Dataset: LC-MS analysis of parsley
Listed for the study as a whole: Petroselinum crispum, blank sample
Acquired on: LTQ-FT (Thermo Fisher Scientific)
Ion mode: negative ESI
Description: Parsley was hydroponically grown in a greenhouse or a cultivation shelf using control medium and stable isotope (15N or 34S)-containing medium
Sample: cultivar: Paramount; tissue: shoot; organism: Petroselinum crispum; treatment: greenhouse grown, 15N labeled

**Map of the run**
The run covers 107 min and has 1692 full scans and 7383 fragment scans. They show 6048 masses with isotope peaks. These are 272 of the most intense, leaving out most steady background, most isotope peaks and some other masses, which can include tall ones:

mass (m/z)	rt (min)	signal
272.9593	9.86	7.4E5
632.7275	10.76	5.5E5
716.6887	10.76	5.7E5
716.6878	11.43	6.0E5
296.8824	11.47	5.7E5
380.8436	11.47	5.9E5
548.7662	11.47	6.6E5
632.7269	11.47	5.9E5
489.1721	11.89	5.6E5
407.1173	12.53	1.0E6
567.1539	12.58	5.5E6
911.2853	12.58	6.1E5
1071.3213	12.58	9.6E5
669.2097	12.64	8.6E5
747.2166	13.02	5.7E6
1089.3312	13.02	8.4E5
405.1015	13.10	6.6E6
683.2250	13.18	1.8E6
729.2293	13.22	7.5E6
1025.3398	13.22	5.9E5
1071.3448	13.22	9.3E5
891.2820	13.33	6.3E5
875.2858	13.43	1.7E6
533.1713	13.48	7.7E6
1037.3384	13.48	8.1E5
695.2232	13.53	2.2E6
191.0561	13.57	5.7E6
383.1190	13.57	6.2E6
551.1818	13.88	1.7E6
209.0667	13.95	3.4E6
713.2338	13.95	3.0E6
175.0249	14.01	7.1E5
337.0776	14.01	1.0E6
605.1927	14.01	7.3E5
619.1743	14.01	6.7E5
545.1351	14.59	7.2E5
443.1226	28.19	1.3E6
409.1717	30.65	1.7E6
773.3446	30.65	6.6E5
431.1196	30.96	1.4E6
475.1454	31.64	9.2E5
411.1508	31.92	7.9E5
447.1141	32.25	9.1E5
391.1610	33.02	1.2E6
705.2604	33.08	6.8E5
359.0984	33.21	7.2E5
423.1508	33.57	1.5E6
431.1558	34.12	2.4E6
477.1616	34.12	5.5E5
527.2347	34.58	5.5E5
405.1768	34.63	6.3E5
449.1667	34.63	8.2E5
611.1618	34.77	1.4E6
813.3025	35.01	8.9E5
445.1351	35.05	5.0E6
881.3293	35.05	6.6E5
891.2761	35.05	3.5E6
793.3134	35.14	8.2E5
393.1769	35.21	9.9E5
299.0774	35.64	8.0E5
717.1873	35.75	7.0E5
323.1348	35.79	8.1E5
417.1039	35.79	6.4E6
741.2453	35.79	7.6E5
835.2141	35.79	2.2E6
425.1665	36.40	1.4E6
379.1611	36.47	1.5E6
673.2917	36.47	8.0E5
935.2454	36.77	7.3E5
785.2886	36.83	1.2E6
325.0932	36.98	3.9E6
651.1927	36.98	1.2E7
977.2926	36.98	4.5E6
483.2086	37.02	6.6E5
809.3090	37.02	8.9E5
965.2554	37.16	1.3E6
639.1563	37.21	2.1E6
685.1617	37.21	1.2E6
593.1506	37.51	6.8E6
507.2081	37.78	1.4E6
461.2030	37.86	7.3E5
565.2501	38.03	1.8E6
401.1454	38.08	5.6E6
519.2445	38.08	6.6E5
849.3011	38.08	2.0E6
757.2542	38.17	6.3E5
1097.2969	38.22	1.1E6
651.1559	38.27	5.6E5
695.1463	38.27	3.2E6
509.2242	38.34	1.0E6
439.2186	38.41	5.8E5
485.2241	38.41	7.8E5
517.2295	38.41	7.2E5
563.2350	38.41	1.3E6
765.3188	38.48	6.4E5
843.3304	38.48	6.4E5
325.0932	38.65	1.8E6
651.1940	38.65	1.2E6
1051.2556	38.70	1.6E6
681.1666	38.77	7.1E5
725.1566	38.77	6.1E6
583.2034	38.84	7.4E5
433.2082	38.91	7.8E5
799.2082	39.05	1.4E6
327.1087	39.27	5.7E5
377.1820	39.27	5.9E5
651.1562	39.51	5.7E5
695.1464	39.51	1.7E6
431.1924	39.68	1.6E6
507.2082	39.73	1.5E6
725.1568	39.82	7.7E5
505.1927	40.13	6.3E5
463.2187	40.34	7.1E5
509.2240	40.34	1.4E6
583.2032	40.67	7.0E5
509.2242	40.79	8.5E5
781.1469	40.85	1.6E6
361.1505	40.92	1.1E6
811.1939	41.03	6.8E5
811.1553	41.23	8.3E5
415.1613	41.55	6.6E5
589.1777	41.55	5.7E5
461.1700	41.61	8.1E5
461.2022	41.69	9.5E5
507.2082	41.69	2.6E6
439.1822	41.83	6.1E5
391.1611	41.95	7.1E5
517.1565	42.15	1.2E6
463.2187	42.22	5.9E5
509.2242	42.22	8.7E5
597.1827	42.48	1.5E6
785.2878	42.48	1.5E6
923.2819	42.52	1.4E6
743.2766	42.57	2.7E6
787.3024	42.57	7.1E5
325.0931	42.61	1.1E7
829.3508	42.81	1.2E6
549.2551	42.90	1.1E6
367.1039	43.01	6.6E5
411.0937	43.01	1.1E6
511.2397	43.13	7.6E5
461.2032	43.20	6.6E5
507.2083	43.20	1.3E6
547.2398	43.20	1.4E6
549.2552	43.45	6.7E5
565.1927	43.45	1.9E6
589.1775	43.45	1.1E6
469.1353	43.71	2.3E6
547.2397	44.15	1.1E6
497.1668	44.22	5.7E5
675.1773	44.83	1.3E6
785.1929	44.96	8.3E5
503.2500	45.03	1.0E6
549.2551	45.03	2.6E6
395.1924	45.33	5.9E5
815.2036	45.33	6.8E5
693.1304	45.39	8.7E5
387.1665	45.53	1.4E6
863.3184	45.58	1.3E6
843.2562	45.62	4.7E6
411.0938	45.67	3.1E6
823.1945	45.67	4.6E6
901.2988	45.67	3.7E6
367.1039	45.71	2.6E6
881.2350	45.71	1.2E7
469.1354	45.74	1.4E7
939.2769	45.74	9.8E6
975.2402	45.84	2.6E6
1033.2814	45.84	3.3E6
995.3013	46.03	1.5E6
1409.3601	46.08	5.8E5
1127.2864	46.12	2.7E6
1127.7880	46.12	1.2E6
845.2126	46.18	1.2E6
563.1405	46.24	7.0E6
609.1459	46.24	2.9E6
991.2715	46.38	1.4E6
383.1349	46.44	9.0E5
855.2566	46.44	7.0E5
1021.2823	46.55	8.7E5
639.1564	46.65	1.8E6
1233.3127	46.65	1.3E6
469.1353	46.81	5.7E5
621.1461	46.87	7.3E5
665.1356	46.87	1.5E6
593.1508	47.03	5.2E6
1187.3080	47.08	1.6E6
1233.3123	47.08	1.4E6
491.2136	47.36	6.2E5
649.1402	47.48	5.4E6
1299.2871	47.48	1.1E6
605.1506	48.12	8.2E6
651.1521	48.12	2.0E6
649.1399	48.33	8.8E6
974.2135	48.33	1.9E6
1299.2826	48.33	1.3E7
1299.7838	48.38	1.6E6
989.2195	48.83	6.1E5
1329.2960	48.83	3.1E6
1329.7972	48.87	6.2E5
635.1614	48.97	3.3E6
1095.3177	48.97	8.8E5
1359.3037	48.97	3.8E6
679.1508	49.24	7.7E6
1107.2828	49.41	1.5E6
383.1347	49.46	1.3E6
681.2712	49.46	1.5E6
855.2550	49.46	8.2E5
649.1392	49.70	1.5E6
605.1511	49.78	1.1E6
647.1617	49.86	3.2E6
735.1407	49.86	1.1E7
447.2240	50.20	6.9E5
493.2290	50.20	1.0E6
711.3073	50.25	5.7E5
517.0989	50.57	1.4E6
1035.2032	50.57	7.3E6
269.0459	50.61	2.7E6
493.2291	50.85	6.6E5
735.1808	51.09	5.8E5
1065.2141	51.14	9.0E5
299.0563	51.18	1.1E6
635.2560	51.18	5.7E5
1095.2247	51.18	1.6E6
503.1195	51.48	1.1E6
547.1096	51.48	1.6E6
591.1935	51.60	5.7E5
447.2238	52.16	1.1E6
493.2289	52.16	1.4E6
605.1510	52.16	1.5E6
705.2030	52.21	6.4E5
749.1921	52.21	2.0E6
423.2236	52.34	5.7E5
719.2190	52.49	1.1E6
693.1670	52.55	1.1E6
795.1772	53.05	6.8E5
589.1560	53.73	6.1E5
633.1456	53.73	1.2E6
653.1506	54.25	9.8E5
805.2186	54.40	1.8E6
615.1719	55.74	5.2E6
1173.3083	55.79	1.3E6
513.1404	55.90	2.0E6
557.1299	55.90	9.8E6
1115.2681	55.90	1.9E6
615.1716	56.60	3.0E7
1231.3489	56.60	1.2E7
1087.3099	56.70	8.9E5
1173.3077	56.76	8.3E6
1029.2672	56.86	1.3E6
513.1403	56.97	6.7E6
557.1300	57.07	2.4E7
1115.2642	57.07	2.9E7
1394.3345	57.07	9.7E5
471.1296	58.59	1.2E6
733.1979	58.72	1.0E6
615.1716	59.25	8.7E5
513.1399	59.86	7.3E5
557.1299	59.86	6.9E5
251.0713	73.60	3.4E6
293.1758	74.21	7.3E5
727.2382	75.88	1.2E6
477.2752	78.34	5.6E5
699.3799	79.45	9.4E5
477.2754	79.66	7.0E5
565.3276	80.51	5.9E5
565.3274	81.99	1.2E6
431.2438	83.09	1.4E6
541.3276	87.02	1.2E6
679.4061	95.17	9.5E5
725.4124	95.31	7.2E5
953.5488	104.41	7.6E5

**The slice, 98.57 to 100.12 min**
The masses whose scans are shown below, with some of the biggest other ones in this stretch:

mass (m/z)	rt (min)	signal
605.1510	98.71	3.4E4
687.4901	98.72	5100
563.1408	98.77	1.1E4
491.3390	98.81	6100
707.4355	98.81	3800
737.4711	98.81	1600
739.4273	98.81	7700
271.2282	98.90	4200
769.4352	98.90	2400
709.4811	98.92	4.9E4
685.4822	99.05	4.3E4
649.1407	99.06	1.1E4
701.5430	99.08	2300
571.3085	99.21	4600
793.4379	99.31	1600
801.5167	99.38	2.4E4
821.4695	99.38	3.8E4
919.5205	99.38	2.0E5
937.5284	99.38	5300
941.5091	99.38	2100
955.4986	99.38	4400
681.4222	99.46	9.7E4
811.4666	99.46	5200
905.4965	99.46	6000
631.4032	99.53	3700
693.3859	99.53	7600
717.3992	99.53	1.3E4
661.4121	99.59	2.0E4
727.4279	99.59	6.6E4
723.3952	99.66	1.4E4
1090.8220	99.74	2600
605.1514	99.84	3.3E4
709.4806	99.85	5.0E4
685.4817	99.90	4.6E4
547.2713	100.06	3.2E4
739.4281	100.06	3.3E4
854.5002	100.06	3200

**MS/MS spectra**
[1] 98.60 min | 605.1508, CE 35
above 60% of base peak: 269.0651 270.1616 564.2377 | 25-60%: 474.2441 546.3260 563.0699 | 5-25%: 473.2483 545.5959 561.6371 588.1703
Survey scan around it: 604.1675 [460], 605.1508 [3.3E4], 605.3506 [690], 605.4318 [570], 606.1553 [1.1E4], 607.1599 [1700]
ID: Tentative composition C28H29O15-. Much of the strong signal is not assigned to this ion.

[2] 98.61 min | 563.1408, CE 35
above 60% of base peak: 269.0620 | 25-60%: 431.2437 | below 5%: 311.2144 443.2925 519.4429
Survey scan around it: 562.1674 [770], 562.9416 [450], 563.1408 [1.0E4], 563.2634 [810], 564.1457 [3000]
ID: Ion formula C26H27O14-; adduct and structure open. This scan alone may not settle the call. Confidence 0.97.

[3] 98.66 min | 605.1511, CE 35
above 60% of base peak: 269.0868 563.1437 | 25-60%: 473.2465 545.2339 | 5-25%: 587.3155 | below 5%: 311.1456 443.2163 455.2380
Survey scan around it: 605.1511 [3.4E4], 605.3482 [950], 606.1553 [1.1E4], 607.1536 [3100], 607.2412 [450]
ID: Tentative composition C28H29O15-. This scan alone may not settle the call.

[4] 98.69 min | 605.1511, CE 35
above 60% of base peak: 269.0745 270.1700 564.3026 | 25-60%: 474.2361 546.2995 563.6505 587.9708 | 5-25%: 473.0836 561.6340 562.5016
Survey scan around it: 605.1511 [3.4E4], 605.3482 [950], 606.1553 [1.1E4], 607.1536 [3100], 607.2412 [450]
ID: Tentative composition C28H29O15-. This scan alone may not settle the call. Much of the strong signal is not assigned to this ion.

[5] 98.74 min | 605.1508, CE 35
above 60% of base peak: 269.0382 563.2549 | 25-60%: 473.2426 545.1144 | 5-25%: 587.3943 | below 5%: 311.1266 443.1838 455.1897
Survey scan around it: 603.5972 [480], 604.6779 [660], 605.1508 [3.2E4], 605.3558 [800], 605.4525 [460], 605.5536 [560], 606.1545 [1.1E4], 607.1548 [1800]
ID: Tentative composition C28H29O15-. This scan alone may not settle the call. Much of the strong signal is not assigned to this ion.

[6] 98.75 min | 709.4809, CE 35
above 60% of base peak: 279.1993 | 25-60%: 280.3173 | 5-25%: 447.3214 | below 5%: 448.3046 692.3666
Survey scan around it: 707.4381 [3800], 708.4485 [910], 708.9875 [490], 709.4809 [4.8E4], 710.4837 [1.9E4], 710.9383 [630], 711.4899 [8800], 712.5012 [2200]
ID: Tentative composition C40H70O8P-. This scan alone may not settle the call.

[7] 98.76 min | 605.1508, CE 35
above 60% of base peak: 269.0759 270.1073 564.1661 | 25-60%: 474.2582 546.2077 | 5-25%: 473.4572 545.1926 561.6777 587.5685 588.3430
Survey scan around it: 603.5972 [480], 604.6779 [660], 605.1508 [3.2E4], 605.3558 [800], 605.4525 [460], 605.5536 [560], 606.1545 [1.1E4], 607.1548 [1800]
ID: Tentative composition C28H29O15-. Much of the strong signal is not assigned to this ion.

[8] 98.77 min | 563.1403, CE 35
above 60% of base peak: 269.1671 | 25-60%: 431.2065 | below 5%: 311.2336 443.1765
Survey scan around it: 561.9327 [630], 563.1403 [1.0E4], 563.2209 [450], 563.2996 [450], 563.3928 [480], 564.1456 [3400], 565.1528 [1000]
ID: Ion formula C26H27O14-; adduct and structure open. This scan alone may not settle the call. Much of the strong signal is not assigned to this ion.

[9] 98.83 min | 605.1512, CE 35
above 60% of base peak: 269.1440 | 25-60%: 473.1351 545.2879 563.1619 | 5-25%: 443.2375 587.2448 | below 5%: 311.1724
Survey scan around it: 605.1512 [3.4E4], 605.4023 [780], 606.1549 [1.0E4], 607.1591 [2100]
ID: Tentative composition C28H29O15-. This scan alone may not settle the call. Much of the strong signal is not assigned to this ion.

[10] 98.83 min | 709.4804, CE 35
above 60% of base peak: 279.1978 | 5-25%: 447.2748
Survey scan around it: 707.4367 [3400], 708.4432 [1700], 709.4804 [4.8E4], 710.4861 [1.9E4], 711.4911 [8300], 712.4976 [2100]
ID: Tentative composition C40H70O8P-. This scan alone may not settle the call. Confidence 0.73.
Candidates for C40H71O8P [M-H]-, with the chance of each: CCCCC=CCC=CCCCCCCCC(=O)OCC(COP(=O)(O)OCC)OC(=O)CCCCCCCC=CCC=CCCCCC: 7%; CCCCCC=CCC=CCCCCCCCC(=O)OCC(COP(=O)(O)OC)OC(=O)CCCCCCCC=CCC=CCCCCC: 3%; not listed: 90%
Peaks: 279.1978 C17H27O3-

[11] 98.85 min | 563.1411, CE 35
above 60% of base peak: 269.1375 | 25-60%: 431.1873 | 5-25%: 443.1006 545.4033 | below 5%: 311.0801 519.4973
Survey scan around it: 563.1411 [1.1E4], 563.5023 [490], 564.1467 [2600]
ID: Ion formula C26H27O14-; adduct and structure open. This scan alone may not settle the call.

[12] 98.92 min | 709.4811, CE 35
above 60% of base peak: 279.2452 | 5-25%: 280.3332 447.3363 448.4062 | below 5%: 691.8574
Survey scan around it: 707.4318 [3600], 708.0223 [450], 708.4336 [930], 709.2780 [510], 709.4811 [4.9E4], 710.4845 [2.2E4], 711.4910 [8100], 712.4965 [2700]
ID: Likely formula C40H71O8P ([M-H]-, ion C40H70O8P-). This scan alone may not settle the call. Confidence 0.70.
Candidates for C40H71O8P [M-H]-, with the chance of each: CCCCCC=CCC=CCCCCCCCC(=O)OCC(COP(=O)(O)OC)OC(=O)CCCCCCCC=CCC=CCCCCC: 6%; CCCCC=CCC=CCCCCCCCC(=O)OCC(COP(=O)(O)OCC)OC(=O)CCCCCCCC=CCC=CCCCCC: 3%; not listed: 91%

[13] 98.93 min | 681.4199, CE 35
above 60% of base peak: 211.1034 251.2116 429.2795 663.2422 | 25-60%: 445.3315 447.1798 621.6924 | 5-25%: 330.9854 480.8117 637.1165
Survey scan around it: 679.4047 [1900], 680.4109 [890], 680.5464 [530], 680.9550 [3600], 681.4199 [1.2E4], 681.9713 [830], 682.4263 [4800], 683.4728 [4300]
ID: Tentative composition C37H61O11-. This scan alone may not settle the call. Much of the strong signal is not assigned to this ion.

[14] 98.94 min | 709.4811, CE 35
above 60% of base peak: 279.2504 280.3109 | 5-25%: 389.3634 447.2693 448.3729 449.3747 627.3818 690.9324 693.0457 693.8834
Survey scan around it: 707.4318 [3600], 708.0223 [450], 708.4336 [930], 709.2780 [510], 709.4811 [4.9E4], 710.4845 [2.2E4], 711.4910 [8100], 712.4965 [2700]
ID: Tentative composition C40H70O8P-. This scan alone may not settle the call. Much of the strong signal is not assigned to this ion.

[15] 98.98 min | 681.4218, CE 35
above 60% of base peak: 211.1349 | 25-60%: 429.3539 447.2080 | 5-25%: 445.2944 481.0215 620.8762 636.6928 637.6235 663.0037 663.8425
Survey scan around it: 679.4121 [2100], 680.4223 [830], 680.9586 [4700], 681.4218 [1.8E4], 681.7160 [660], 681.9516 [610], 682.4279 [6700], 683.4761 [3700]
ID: Tentative composition C37H61O11-. Much of the strong signal is not assigned to this ion.

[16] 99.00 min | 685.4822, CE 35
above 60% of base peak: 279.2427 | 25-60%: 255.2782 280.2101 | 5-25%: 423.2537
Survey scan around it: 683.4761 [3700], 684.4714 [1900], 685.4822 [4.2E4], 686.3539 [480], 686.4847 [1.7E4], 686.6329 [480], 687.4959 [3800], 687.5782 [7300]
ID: Tentative composition C38H70O8P-. This scan alone may not settle the call. Much of the strong signal is not assigned to this ion.

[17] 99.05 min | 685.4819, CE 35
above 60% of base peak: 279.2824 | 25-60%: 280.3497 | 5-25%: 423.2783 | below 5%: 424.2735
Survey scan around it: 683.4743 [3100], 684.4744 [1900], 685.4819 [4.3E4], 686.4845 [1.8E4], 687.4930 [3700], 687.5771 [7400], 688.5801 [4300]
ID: Tentative composition C38H70O8P-. This scan alone may not settle the call. Much of the strong signal is not assigned to this ion.

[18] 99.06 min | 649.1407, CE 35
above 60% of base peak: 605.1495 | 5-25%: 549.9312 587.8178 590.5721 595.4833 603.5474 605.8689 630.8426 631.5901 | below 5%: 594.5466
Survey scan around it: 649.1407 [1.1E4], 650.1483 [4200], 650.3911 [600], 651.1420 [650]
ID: Tentative composition C29H29O17-. Confidence 0.54.
Peaks: 605.1495 C28H29O15- (loss of CO2)

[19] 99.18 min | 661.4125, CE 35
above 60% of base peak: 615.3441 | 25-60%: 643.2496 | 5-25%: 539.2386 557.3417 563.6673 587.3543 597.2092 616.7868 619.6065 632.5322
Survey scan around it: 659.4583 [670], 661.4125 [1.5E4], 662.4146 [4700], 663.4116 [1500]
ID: Tentative composition C41H57O7-. This scan alone may not settle the call. Much of the strong signal is not assigned to this ion.

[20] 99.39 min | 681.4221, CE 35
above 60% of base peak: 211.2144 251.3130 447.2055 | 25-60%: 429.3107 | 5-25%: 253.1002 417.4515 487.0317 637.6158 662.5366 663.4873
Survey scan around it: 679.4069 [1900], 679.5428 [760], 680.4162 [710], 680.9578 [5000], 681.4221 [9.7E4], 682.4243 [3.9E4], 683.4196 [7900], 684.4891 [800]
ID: Tentative composition C37H61O11-. This scan alone may not settle the call. Much of the strong signal is not assigned to this ion.

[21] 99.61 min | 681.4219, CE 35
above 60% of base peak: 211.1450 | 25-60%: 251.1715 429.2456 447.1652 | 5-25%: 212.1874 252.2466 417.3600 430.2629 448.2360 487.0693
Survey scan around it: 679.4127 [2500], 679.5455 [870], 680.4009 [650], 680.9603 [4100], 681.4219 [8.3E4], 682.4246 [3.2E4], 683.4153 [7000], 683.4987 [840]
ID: Tentative composition C37H61O11-. This scan alone may not settle the call. Much of the strong signal is not assigned to this ion.

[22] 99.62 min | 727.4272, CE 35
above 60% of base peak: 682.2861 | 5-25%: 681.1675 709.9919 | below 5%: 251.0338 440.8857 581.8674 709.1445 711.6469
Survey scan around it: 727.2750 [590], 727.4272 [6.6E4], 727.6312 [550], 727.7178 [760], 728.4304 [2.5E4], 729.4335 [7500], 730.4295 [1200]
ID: Tentative composition C38H63O13-. This ion alone may not settle the call. Much of the strong signal is not assigned to this ion.

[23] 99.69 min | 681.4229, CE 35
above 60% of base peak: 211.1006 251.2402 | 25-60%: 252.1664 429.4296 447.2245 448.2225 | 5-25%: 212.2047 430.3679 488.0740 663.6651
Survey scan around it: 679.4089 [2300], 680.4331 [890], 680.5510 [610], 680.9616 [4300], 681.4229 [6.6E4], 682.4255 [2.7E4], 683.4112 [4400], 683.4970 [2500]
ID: Tentative composition C37H61O11-. This scan alone may not settle the call. Much of the strong signal is not assigned to this ion.

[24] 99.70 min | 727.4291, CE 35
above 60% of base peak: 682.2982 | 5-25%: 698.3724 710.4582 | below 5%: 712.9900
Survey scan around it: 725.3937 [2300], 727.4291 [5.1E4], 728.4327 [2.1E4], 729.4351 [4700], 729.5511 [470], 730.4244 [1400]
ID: Tentative composition C38H63O13-. This ion alone may not settle the call. Much of the strong signal is not assigned to this ion.

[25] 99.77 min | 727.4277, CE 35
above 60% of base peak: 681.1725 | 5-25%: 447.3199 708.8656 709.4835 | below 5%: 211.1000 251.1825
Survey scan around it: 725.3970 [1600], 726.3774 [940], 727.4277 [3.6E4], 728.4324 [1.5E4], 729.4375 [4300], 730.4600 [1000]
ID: Tentative composition C38H63O13-. This ion alone may not settle the call. Much of the strong signal is not assigned to this ion.

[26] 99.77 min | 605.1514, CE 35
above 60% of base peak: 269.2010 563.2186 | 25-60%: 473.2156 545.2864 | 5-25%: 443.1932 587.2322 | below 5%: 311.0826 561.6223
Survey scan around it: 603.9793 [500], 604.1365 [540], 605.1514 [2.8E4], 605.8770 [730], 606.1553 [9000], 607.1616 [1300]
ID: Tentative composition C28H29O15-. This scan alone may not settle the call. Much of the strong signal is not assigned to this ion.

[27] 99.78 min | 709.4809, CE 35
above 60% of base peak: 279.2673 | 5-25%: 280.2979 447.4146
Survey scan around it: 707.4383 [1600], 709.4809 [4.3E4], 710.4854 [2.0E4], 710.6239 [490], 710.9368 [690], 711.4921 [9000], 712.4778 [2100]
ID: Tentative composition C40H70O8P-. This scan alone may not settle the call.

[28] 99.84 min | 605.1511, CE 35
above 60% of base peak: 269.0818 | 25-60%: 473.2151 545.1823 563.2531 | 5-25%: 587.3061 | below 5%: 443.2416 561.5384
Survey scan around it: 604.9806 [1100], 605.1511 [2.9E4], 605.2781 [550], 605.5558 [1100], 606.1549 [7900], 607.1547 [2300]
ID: Tentative composition C28H29O15-. This scan alone may not settle the call. Much of the strong signal is not assigned to this ion.

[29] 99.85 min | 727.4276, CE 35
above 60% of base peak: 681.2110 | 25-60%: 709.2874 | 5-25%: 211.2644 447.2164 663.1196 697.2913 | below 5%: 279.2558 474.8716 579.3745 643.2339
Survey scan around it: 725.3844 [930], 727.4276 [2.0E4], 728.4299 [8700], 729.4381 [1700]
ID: Tentative composition C38H63O13-. This ion alone may not settle the call. Much of the strong signal is not assigned to this ion.

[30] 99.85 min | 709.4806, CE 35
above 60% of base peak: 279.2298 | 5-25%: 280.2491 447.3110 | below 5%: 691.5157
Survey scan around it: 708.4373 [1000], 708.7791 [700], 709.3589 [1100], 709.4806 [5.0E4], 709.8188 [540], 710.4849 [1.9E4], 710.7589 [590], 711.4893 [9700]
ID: Tentative composition C40H70O8P-. Much of the strong signal is not assigned to this ion.

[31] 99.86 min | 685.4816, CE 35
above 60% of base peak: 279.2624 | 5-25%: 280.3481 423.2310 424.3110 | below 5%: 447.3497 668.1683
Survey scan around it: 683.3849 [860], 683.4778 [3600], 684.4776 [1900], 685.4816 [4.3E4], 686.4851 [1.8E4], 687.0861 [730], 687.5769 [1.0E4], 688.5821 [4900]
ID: Ion formula C38H70O8P-; adduct and structure open. This scan alone may not settle the call. Much of the strong signal is not assigned to this ion.

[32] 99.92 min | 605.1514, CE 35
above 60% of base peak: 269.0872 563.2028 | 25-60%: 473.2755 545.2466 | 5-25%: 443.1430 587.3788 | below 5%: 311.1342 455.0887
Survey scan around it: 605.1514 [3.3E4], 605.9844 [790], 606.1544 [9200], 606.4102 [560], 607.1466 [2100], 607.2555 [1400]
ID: Tentative composition C28H29O15-. This scan alone may not settle the call. Much of the strong signal is not assigned to this ion.

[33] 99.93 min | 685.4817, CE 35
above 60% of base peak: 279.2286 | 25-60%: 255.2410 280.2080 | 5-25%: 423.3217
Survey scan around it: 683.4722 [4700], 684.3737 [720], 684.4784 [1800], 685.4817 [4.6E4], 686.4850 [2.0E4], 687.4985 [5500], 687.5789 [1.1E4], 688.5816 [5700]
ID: Ion formula C38H70O8P-; adduct and structure open. This scan alone may not settle the call. Much of the strong signal is not assigned to this ion.

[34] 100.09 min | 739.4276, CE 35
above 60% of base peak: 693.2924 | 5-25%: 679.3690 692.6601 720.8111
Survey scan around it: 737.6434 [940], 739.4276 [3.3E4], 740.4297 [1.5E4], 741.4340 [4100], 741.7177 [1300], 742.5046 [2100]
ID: Tentative composition C39H63O13-. Much of the strong signal is not assigned to this ion.

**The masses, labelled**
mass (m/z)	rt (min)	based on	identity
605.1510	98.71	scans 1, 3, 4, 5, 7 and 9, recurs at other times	tentatively C28H29O15- (the spectrum may be mixed) (perhaps background, or a peak's tail)
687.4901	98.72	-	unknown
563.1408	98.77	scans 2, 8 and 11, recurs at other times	probably C26H27O14- (perhaps background, or a peak's tail)
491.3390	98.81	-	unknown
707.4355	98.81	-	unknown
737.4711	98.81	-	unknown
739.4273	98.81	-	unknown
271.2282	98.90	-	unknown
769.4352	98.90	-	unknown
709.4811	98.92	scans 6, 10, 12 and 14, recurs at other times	probably C40H71O8P [M-H]- (perhaps background, or a peak's tail)
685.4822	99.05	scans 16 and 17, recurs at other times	tentatively C38H70O8P- (the spectrum may be mixed) (perhaps background, or a peak's tail)
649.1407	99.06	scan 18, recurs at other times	tentatively C29H29O17- (perhaps background, or a peak's tail)
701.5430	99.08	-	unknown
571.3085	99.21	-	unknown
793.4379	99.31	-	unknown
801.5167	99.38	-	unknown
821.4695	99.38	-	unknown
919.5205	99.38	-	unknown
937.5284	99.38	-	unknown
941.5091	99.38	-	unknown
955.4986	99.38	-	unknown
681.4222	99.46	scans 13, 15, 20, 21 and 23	tentatively C37H61O11- (the spectrum may be mixed)
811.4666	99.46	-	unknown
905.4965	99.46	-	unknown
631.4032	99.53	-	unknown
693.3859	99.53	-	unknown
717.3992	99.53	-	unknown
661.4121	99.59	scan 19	tentatively C41H57O7- (the spectrum may be mixed)
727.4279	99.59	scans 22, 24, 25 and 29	tentatively C38H63O13- (the spectrum may be mixed)
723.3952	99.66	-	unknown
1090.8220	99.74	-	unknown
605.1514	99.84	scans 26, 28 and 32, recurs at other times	tentatively C28H29O15- (the spectrum may be mixed) (perhaps background, or a peak's tail)
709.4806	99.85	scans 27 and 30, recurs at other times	tentatively C40H70O8P- (perhaps background, or a peak's tail)
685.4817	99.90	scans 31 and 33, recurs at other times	probably C38H70O8P- (the spectrum may be mixed) (perhaps background, or a peak's tail)
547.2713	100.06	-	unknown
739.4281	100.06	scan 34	tentatively C39H63O13- (the spectrum may be mixed)
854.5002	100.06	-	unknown